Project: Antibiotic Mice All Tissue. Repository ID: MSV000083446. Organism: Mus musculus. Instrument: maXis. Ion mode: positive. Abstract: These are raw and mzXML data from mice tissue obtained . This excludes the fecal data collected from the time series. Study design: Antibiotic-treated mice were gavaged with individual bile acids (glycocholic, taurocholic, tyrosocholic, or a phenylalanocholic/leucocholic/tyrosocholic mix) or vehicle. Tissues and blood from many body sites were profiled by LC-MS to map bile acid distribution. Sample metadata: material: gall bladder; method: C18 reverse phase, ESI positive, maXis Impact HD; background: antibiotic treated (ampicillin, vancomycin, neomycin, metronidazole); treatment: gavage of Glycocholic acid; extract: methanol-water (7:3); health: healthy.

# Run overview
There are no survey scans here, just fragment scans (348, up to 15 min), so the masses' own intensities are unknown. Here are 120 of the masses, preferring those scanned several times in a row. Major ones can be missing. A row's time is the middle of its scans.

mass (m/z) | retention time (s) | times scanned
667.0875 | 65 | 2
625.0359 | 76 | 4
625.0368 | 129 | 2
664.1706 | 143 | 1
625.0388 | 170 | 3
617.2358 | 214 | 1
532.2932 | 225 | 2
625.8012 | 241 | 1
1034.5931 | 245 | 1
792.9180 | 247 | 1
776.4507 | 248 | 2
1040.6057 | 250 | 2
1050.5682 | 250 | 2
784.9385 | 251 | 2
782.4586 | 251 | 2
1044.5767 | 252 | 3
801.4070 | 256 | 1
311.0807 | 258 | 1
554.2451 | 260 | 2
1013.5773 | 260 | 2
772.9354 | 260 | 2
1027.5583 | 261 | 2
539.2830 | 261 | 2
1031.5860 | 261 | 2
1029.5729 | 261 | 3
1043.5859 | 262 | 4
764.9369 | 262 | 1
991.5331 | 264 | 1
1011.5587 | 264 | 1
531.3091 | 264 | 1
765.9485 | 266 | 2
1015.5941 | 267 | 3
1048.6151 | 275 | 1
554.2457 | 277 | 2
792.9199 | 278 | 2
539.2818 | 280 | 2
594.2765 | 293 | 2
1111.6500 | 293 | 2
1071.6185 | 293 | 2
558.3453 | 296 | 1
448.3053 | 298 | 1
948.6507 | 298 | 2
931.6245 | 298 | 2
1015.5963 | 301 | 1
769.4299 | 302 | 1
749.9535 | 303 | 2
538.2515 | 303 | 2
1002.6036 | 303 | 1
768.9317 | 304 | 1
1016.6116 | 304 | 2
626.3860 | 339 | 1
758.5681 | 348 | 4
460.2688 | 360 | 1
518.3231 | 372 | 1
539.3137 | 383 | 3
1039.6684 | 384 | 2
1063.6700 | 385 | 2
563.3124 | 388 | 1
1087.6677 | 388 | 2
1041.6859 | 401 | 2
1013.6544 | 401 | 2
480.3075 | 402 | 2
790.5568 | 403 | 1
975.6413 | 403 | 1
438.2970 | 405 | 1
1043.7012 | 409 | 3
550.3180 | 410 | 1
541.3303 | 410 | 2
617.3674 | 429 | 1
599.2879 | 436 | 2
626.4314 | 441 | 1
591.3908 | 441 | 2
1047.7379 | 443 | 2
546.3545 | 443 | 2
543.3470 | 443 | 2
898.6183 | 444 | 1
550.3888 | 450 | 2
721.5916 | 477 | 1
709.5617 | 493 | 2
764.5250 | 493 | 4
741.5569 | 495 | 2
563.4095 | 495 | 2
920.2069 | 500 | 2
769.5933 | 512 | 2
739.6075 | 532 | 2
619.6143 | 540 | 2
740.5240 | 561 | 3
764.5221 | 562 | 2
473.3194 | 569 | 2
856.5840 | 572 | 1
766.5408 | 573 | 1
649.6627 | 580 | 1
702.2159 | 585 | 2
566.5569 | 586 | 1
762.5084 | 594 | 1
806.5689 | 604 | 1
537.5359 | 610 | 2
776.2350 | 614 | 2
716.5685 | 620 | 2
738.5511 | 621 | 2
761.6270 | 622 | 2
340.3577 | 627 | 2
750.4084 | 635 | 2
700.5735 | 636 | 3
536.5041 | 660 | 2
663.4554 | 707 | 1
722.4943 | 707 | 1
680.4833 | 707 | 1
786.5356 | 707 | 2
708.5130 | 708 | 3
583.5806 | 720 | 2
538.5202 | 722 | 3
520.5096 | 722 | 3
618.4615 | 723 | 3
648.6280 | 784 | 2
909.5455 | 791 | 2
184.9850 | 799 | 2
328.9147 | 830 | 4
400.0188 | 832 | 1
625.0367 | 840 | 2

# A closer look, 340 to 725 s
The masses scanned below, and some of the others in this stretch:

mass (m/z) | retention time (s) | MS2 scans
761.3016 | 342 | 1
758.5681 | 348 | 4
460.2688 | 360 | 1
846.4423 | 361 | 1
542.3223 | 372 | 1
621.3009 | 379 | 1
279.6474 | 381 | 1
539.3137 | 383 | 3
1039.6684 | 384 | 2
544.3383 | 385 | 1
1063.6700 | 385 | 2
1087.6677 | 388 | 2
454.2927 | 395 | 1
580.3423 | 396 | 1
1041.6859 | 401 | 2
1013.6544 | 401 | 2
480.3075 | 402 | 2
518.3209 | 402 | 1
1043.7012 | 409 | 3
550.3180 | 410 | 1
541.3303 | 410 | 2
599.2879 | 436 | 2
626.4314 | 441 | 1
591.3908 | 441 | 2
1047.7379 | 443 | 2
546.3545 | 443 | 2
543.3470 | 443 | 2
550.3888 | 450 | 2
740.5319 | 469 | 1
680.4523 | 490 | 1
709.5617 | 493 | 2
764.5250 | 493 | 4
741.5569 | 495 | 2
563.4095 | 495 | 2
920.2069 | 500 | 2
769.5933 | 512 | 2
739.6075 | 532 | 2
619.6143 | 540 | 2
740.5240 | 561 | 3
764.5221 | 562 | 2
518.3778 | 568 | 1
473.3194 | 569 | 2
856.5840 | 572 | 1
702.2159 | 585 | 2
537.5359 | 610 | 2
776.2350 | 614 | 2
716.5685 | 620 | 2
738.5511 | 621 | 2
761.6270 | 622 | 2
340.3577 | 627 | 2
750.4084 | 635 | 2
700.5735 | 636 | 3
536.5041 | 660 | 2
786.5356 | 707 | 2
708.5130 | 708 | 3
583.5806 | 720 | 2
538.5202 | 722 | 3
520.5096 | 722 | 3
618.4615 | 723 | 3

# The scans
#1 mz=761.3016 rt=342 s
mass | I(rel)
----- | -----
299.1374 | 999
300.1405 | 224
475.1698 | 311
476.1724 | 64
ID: [M+H]+ of C39H44N4O12; a weak lead is Bilirubin glucuronide, C=CC1=C(C)C(=Cc2[nH]c(Cc3[nH]c(C=C4NC(=O)C(C)=C4C=C)c(C)c3CCC(=O)O)c(CCC(=O)OC3OC(C(=O)O)C(O)C(O)C3O)c2C)NC1=O or something close to it. Estimated probability 0.53.
Candidates for C39H44N4O12 [M+H]+, with the chance of each:
  0.23 Bilirubin glucuronide, C=CC1=C(C)C(=Cc2[nH]c(Cc3[nH]c(C=C4NC(=O)C(C)=C4C=C)c(C)c3CCC(=O)O)c(CCC(=O)OC3OC(C(=O)O)C(O)C(O)C3O)c2C)NC1=O
  0.21 mono(glucosyluronic acid)bilirubin, C=CC1=C(C)C(=Cc2[nH]c(Cc3[nH]c(C=C4NC(=O)C(C)=C4C=C)c(C)c3CCC(=O)OC3OC(C(=O)O)C(O)C(O)C3O)c(CCC(=O)O)c2C)NC1=O
  0.03 C=CC1=C(C)C(=Cc2[nH]c(Cc3[nH]c(C=C4NC(=O)C(C)=C4C=C)c(C)c3CCC(=O)O)c(CCC(=O)OC3C(O)C(O)OC(C(=O)O)C3O)c2C)NC1=O
  0.03 C=CC1=C(C)C(=Cc2[nH]c(Cc3[nH]c(C=C4NC(=O)C(C)=C4C=C)c(C)c3CCC(=O)O)c(CCC(=O)OC3C(O)OC(C(=O)O)C(O)C3O)c2C)NC1=O
  0.50 none of these

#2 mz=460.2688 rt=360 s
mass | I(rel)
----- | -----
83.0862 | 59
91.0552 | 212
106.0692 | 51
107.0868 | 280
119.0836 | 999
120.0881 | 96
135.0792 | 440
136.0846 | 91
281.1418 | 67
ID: Small ions: 107.0868 C8H11+, 83.0862 C6H11+. Formula: undetermined. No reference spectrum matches.

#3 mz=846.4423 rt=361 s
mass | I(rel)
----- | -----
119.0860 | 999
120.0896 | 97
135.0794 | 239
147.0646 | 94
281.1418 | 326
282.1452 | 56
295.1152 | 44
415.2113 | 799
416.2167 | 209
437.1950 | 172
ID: Ion formula probably C48H64NO12+. This ion alone may not settle the call. Estimated probability 0.74.
Fragment ions:
  m/z 119.0860 C9H11+
  m/z 135.0794 C9H11O+
  m/z 147.0646 C6H11O4+
  m/z 295.1152 C15H19O6+
  m/z 415.2113 C24H31O6+
  m/z 437.1950 C26H29O6+

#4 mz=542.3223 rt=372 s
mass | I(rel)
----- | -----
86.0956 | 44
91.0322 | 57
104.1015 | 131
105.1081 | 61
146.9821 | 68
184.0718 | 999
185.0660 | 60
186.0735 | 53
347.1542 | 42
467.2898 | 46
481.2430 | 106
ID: A weak lead: LPC 20:5, C28H48NO7P, [M+H]+. A better scan would help confirm this. Estimated probability 0.65.
Fragment ions:
  m/z 86.0956 C5H12N+
  m/z 184.0718 C5H15NO4P+
  m/z 467.2898 C26H44O5P+ (C2H5NO2 lost)

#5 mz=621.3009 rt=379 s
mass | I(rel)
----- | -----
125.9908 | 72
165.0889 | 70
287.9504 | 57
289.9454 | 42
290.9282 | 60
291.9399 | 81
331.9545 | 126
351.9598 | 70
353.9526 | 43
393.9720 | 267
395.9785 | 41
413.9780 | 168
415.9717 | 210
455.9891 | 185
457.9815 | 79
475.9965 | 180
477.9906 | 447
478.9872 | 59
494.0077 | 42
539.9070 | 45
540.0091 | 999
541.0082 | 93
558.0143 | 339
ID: Ion formula C29H50O12P+; adduct and structure open. A better scan would help confirm this. Some main peaks are unassigned, so the spectrum may be mixed.

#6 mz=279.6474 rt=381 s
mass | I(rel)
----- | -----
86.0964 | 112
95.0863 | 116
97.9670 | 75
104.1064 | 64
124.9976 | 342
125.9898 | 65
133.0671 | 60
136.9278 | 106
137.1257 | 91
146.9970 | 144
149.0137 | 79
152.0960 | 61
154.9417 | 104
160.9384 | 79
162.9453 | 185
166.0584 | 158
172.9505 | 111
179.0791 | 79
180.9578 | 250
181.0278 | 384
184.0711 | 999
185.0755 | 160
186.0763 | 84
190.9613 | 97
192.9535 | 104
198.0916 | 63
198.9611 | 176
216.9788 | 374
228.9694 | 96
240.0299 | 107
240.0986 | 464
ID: Formula: undetermined. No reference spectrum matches.

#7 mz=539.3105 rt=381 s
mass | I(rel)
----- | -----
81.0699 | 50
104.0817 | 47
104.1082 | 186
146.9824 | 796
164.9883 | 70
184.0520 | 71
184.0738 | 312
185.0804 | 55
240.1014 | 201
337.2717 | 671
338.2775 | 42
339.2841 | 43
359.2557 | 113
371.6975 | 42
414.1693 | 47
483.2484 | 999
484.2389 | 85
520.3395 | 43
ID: Neutral losses: C4H8 to 483.2484. Small ions: 104.1082 C5H14NO+, 81.0699 C6H9+. Often a marker: 104.1082 (choline); isomers are possible. Formula: undetermined. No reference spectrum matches.

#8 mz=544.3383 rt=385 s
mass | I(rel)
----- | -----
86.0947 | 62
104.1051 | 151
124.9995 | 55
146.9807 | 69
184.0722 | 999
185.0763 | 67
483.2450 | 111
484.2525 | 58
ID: Probably LPC 20:4, C28H50NO7P, as [M+H]+. Estimated probability 0.87.
Fragment ions:
  m/z 124.9995 C2H6O4P+
  m/z 184.0722 C5H15NO4P+

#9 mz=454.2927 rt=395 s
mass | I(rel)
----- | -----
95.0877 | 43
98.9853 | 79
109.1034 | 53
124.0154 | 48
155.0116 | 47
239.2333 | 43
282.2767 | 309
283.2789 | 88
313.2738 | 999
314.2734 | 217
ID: Fragments are those of a lysophosphatidylethanolamine. Mass fits LPE 16:0, C21H44NO7P, as [M+H]+.
Fragment ions:
  m/z 98.9853 H4O4P+
  m/z 124.0154 C2H7NO3P+
  m/z 282.2767 C18H36NO+ (C3H9O6P lost)
  m/z 313.2738 C19H37O3+ (C2H8NO4P lost)

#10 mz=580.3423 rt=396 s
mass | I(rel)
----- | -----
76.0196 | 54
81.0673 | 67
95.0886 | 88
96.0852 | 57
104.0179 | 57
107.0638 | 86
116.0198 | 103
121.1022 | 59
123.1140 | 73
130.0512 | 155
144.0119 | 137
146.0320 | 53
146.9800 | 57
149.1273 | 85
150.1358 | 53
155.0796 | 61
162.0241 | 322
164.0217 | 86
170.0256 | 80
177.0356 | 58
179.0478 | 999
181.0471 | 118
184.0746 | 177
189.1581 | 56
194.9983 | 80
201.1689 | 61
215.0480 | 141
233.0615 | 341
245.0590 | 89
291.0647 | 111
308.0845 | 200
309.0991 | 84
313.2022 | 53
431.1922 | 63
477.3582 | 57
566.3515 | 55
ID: [M+H]+ of C30H49N3O6S; a weak lead is CC(C)=CCCC(C)=CCCC(C)=CCCC(C)=CCNC(CCC(=O)NC(CS)C(=O)NCC(=O)O)C(=O)O or something close to it. Estimated probability 0.50.
Candidates for C30H49N3O6S [M+H]+, with the chance of each:
  0.40 CC(C)=CCCC(C)=CCCC(C)=CCCC(C)=CCNC(CCC(=O)NC(CS)C(=O)NCC(=O)O)C(=O)O
  0.21 CC(C)=CCCC(C)=CCCC(C)=CCCC(C)=CCSCC(NC(=O)CCC(N)C(=O)O)C(=O)NCC(=O)O
  0.39 none of these
Fragment ions:
  m/z 107.0638 C3H11N2S+
  m/z 121.1022 C9H13+
  m/z 130.0512 C5H8NO3+
  m/z 144.0119 C5H6NO2S+
  m/z 149.1273 C6H17N2O2+
  m/z 170.0256 C7H8NO2S+
  m/z 177.0356 C10H9OS+
  m/z 189.1581 C9H21N2O2+
  m/z 313.2022 C17H29O5+
  m/z 477.3582 C29H49O5+ (CHN3OS lost)

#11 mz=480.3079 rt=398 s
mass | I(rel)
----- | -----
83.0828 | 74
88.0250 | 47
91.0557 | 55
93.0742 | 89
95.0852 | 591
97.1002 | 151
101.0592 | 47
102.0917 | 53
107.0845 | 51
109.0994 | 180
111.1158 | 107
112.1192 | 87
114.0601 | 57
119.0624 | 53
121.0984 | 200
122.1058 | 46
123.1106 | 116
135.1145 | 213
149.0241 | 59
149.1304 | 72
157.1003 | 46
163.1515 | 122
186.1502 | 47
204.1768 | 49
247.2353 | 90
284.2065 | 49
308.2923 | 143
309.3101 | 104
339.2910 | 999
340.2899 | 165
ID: Fragments are those of a lysophosphatidylethanolamine. Mass fits LPE 18:1, C23H46NO7P, as [M+H]+. Double-bond position and branching are not determined.
Fragment ions:
  m/z 95.0852 C7H11+
  m/z 97.1002 C7H13+
  m/z 101.0592 C5H9O2+
  m/z 102.0917 C5H12NO+
  m/z 107.0845 C8H11+
  m/z 111.1158 C8H15+
  m/z 149.0241 C8H5O3+
  m/z 157.1003 C12H13+
  m/z 186.1502 C10H20NO2+
  m/z 308.2923 C20H38NO+ (C3H9O6P lost)
  m/z 339.2910 C21H39O3+ (C2H8NO4P lost)

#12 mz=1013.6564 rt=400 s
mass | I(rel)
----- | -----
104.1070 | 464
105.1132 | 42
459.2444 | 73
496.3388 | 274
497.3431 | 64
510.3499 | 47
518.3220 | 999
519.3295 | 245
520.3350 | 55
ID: Ion formula C48H100N2NaO14P2+; adduct and structure open. Estimated probability 0.99.
Fragment ions:
  m/z 104.1070 C5H14NO+

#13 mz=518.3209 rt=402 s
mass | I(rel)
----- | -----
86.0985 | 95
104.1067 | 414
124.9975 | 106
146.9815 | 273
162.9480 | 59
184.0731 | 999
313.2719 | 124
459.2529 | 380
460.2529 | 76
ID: Ion formula C24H50NNaO7P+; adduct and structure open. Estimated probability 1.00.
Fragment ions:
  m/z 104.1067 C5H14NO+
  m/z 146.9815 C2H5NaO4P+
  m/z 313.2719 C19H37O3+

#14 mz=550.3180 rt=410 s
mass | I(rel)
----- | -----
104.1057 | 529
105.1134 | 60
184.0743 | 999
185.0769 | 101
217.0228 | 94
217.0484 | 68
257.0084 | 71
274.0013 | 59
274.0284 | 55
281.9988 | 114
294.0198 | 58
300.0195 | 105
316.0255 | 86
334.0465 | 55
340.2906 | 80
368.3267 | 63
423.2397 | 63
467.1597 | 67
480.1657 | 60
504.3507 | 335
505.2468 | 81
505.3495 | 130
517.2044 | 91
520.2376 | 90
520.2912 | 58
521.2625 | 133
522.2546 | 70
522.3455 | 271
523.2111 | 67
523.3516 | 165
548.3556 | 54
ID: Ion formula probably C26H49NO9P+. A better scan would help confirm this. Estimated probability 0.75.
Fragment ions:
  m/z 104.1057 C5H14NO+
  m/z 281.9988 C7H9NO9P+

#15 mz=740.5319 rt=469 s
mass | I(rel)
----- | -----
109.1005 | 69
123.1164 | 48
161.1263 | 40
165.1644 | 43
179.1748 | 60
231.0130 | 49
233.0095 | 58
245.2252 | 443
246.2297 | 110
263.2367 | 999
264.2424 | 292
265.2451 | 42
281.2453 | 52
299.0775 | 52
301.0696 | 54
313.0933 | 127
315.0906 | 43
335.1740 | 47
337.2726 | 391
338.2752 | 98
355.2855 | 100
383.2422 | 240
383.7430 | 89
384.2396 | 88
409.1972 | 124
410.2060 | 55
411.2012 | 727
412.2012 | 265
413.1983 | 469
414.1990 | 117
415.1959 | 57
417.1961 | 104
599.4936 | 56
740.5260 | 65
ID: Ion formula probably C42H76O8P+. What was isolated is the M+1 isotope of that ion. Estimated probability 0.64.

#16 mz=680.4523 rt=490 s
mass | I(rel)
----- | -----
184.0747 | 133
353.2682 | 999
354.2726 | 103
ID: C34H67NO10P+; most likely C34H66NO10P as [M+H]+. No structure assigned. Estimated probability 0.86.
Fragment ions:
  m/z 353.2682 C21H37O4+

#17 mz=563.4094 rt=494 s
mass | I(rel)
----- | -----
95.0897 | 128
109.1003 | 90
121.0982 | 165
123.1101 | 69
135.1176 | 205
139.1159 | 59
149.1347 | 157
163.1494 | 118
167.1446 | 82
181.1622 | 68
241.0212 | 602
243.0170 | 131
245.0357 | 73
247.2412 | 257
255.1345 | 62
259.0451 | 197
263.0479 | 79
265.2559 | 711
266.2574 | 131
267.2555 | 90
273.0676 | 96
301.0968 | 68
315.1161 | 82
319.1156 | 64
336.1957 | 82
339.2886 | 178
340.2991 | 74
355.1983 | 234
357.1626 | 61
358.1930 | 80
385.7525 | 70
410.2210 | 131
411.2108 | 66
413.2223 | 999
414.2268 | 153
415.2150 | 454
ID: Small ions: 163.1494 C12H19+, 135.1176 C10H15+. Formula: undetermined. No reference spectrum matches.

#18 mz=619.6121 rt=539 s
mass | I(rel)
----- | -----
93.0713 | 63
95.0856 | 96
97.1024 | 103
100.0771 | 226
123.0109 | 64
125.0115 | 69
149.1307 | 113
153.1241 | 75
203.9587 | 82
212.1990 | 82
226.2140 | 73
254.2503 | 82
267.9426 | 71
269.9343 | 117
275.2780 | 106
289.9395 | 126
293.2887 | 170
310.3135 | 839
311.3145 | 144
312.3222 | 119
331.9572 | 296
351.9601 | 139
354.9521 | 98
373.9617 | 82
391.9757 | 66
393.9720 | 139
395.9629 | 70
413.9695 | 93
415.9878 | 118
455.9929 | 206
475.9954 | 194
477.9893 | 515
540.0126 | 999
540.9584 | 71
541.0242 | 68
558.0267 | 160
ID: Reads as inorganic or metal-containing ion. A better scan would help confirm this. Estimated probability 0.78.

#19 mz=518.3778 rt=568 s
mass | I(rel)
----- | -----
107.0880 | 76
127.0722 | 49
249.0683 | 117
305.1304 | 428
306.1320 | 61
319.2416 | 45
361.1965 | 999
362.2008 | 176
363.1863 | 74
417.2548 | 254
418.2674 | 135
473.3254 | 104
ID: Formula candidates: C38H48N+ 0.28. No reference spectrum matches.

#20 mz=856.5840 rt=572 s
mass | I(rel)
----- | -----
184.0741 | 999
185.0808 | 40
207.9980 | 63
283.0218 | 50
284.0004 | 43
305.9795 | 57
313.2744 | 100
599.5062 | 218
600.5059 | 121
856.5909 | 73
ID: C50H83NO8P+; most likely C50H82NO8P as [M+H]+. No structure assigned. Estimated probability 0.88.
Fragment ions:
  m/z 185.0808 C9H13O4+
  m/z 313.2744 C19H37O3+
  m/z 599.5062 C39H67O4+
  m/z 600.5059 C35H71NO4P+
  m/z 856.5909 precursor

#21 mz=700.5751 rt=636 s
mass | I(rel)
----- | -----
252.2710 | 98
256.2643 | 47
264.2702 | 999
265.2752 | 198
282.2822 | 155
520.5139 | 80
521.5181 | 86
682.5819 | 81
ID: Level 3: HexCer 18:1;O2/16:0 | C40H77NO8 | [M+H]+.
Fragment ions:
  m/z 256.2643 C16H34NO+
  m/z 264.2702 C18H34N+

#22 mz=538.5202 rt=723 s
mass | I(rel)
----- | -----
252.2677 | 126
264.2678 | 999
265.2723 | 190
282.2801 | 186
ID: Lipid: Cer 18:1;O2/16:0 (C34H67NO3, [M+H]+).
Fragment ions:
  m/z 252.2677 C17H34N+
  m/z 264.2678 C18H34N+
  m/z 282.2801 C18H36NO+

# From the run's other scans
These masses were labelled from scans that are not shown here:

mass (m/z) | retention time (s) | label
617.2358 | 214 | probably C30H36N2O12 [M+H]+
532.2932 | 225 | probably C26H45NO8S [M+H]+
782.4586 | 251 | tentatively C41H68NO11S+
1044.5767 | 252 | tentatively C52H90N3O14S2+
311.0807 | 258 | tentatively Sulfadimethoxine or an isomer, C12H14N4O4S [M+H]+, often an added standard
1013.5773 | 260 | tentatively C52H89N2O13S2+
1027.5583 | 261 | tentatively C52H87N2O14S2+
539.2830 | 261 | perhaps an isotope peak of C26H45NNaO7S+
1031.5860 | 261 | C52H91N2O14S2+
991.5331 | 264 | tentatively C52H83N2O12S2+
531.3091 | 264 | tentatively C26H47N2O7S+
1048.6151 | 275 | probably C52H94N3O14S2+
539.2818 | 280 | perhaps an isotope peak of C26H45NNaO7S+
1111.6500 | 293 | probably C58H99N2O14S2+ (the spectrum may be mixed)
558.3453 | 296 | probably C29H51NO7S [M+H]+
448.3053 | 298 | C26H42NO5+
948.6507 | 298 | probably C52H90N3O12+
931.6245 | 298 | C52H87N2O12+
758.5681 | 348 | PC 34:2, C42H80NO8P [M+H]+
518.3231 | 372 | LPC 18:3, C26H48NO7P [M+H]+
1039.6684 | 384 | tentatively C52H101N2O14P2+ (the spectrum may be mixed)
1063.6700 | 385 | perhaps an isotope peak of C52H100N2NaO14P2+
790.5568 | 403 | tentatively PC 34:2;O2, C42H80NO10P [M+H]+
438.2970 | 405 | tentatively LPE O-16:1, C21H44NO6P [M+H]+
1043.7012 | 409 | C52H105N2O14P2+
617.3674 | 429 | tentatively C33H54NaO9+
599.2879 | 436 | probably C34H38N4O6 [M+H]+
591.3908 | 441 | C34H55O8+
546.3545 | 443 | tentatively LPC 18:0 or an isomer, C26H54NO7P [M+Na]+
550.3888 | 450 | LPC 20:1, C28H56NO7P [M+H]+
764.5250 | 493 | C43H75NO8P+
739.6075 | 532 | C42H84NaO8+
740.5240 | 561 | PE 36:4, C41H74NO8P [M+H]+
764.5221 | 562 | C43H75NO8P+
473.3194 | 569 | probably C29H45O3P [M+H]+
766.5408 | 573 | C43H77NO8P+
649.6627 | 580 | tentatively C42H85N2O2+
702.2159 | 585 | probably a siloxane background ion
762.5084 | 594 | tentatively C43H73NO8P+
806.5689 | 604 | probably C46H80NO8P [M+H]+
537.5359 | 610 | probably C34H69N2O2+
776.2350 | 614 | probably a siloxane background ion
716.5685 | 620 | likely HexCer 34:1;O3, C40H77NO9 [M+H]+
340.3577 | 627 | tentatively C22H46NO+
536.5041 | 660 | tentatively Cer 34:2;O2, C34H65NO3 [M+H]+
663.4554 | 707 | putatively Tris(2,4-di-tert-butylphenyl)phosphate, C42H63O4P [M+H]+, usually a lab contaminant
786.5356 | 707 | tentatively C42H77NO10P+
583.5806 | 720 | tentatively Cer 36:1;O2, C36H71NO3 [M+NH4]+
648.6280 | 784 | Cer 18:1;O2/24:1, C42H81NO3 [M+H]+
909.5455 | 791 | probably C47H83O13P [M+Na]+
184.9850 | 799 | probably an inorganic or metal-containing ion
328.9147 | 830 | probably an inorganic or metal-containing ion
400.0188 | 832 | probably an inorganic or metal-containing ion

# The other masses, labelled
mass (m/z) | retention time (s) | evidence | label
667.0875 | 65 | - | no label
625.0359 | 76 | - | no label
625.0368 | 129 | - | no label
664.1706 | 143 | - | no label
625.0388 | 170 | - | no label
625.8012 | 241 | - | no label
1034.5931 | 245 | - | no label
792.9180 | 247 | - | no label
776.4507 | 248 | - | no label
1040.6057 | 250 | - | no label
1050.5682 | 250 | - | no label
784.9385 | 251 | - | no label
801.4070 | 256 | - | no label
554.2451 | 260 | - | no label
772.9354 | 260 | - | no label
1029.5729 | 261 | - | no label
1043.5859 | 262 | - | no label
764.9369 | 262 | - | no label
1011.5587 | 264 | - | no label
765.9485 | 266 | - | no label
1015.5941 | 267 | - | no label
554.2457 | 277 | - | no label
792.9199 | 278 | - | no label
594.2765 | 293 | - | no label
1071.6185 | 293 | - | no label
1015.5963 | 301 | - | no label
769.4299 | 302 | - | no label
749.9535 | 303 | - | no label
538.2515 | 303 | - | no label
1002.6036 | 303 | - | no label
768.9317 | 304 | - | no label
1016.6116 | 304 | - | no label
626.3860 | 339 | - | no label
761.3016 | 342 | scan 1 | tentatively Bilirubin glucuronide or an isomer, C39H44N4O12 [M+H]+
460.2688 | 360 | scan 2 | no label
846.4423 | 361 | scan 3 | tentatively C48H64NO12+
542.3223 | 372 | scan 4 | tentatively LPC 20:5, C28H48NO7P [M+H]+
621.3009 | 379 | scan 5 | probably C29H50O12P+ (the spectrum may be mixed)
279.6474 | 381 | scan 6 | no label
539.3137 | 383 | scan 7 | no label
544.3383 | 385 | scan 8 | likely LPC 20:4, C28H50NO7P [M+H]+
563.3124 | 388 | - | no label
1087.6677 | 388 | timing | probably [2M+H]+ of the molecule that gives 544.3383 (likely LPC 20:4)
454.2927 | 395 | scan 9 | LPE 16:0, C21H44NO7P [M+H]+
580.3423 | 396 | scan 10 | tentatively CC(C)=CCCC(C)=CCCC(C)=CCCC(C)=CCNC(CCC(=O)NC(CS)C(=O)NCC(=O)O)C(=O)O or an isomer, C30H49N3O6S [M+H]+
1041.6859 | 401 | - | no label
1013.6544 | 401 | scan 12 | C48H100N2NaO14P2+
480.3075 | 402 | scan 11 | LPE 18:1, C23H46NO7P [M+H]+
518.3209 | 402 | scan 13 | C24H50NNaO7P+
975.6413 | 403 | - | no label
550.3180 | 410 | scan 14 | tentatively C26H49NO9P+
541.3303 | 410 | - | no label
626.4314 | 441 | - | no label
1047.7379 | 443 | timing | probably [2M+H]+ of the molecule that gives 546.3545 (tentatively LPC 18:0 or an isomer)
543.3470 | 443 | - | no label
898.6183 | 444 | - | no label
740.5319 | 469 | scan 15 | perhaps an isotope peak of C42H76O8P+
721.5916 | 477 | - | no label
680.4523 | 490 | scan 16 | probably C34H66NO10P [M+H]+
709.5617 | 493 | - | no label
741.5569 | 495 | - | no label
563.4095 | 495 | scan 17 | no label
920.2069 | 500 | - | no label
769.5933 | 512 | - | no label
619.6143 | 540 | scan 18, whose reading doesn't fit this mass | no label
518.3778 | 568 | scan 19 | no label
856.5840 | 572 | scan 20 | probably C50H82NO8P [M+H]+
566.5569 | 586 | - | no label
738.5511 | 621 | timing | probably [M+Na]+ of the molecule that gives 716.5685 (likely HexCer 34:1;O3)
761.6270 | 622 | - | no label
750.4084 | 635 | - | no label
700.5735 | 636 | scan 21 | HexCer 18:1;O2/16:0, C40H77NO8 [M+H]+
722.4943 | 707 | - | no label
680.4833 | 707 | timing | probably [M+NH4]+ of the molecule that gives 663.4554 (putatively Tris(2,4-di-tert-butylphenyl)phosphate), usually a lab contaminant
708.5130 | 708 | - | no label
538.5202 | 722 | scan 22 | Cer 18:1;O2/16:0, C34H67NO3 [M+H]+
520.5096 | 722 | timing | probably [M+H-H2O]+ of the molecule that gives 538.5202 (Cer 18:1;O2/16:0)
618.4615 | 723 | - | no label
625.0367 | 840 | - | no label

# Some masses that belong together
- At 385 s, 2 masses probably come from one molecule, likely LPC 20:4 (C28H50NO7P): 544.3383 [M+H]+ and 1087.6677 [2M+H]+.
- At 443 s, 2 masses probably come from one molecule, tentatively LPC 18:0 or an isomer (C26H54NO7P): 546.3545 [M+Na]+ and 1047.7379 [2M+H]+.
- At 620 s, 2 masses probably come from one molecule, likely HexCer 34:1;O3 (C40H77NO9): 716.5685 [M+H]+ and 738.5511 [M+Na]+.
- At 707 s, 2 masses probably come from one molecule, putatively Tris(2,4-di-tert-butylphenyl)phosphate (C42H63O4P), usually a lab contaminant: 663.4554 [M+H]+ and 680.4833 [M+NH4]+.
- At 722 s, 2 masses probably come from one molecule, Cer 18:1;O2/16:0 (C34H67NO3): 538.5202 [M+H]+ and 520.5096 [M+H-H2O]+.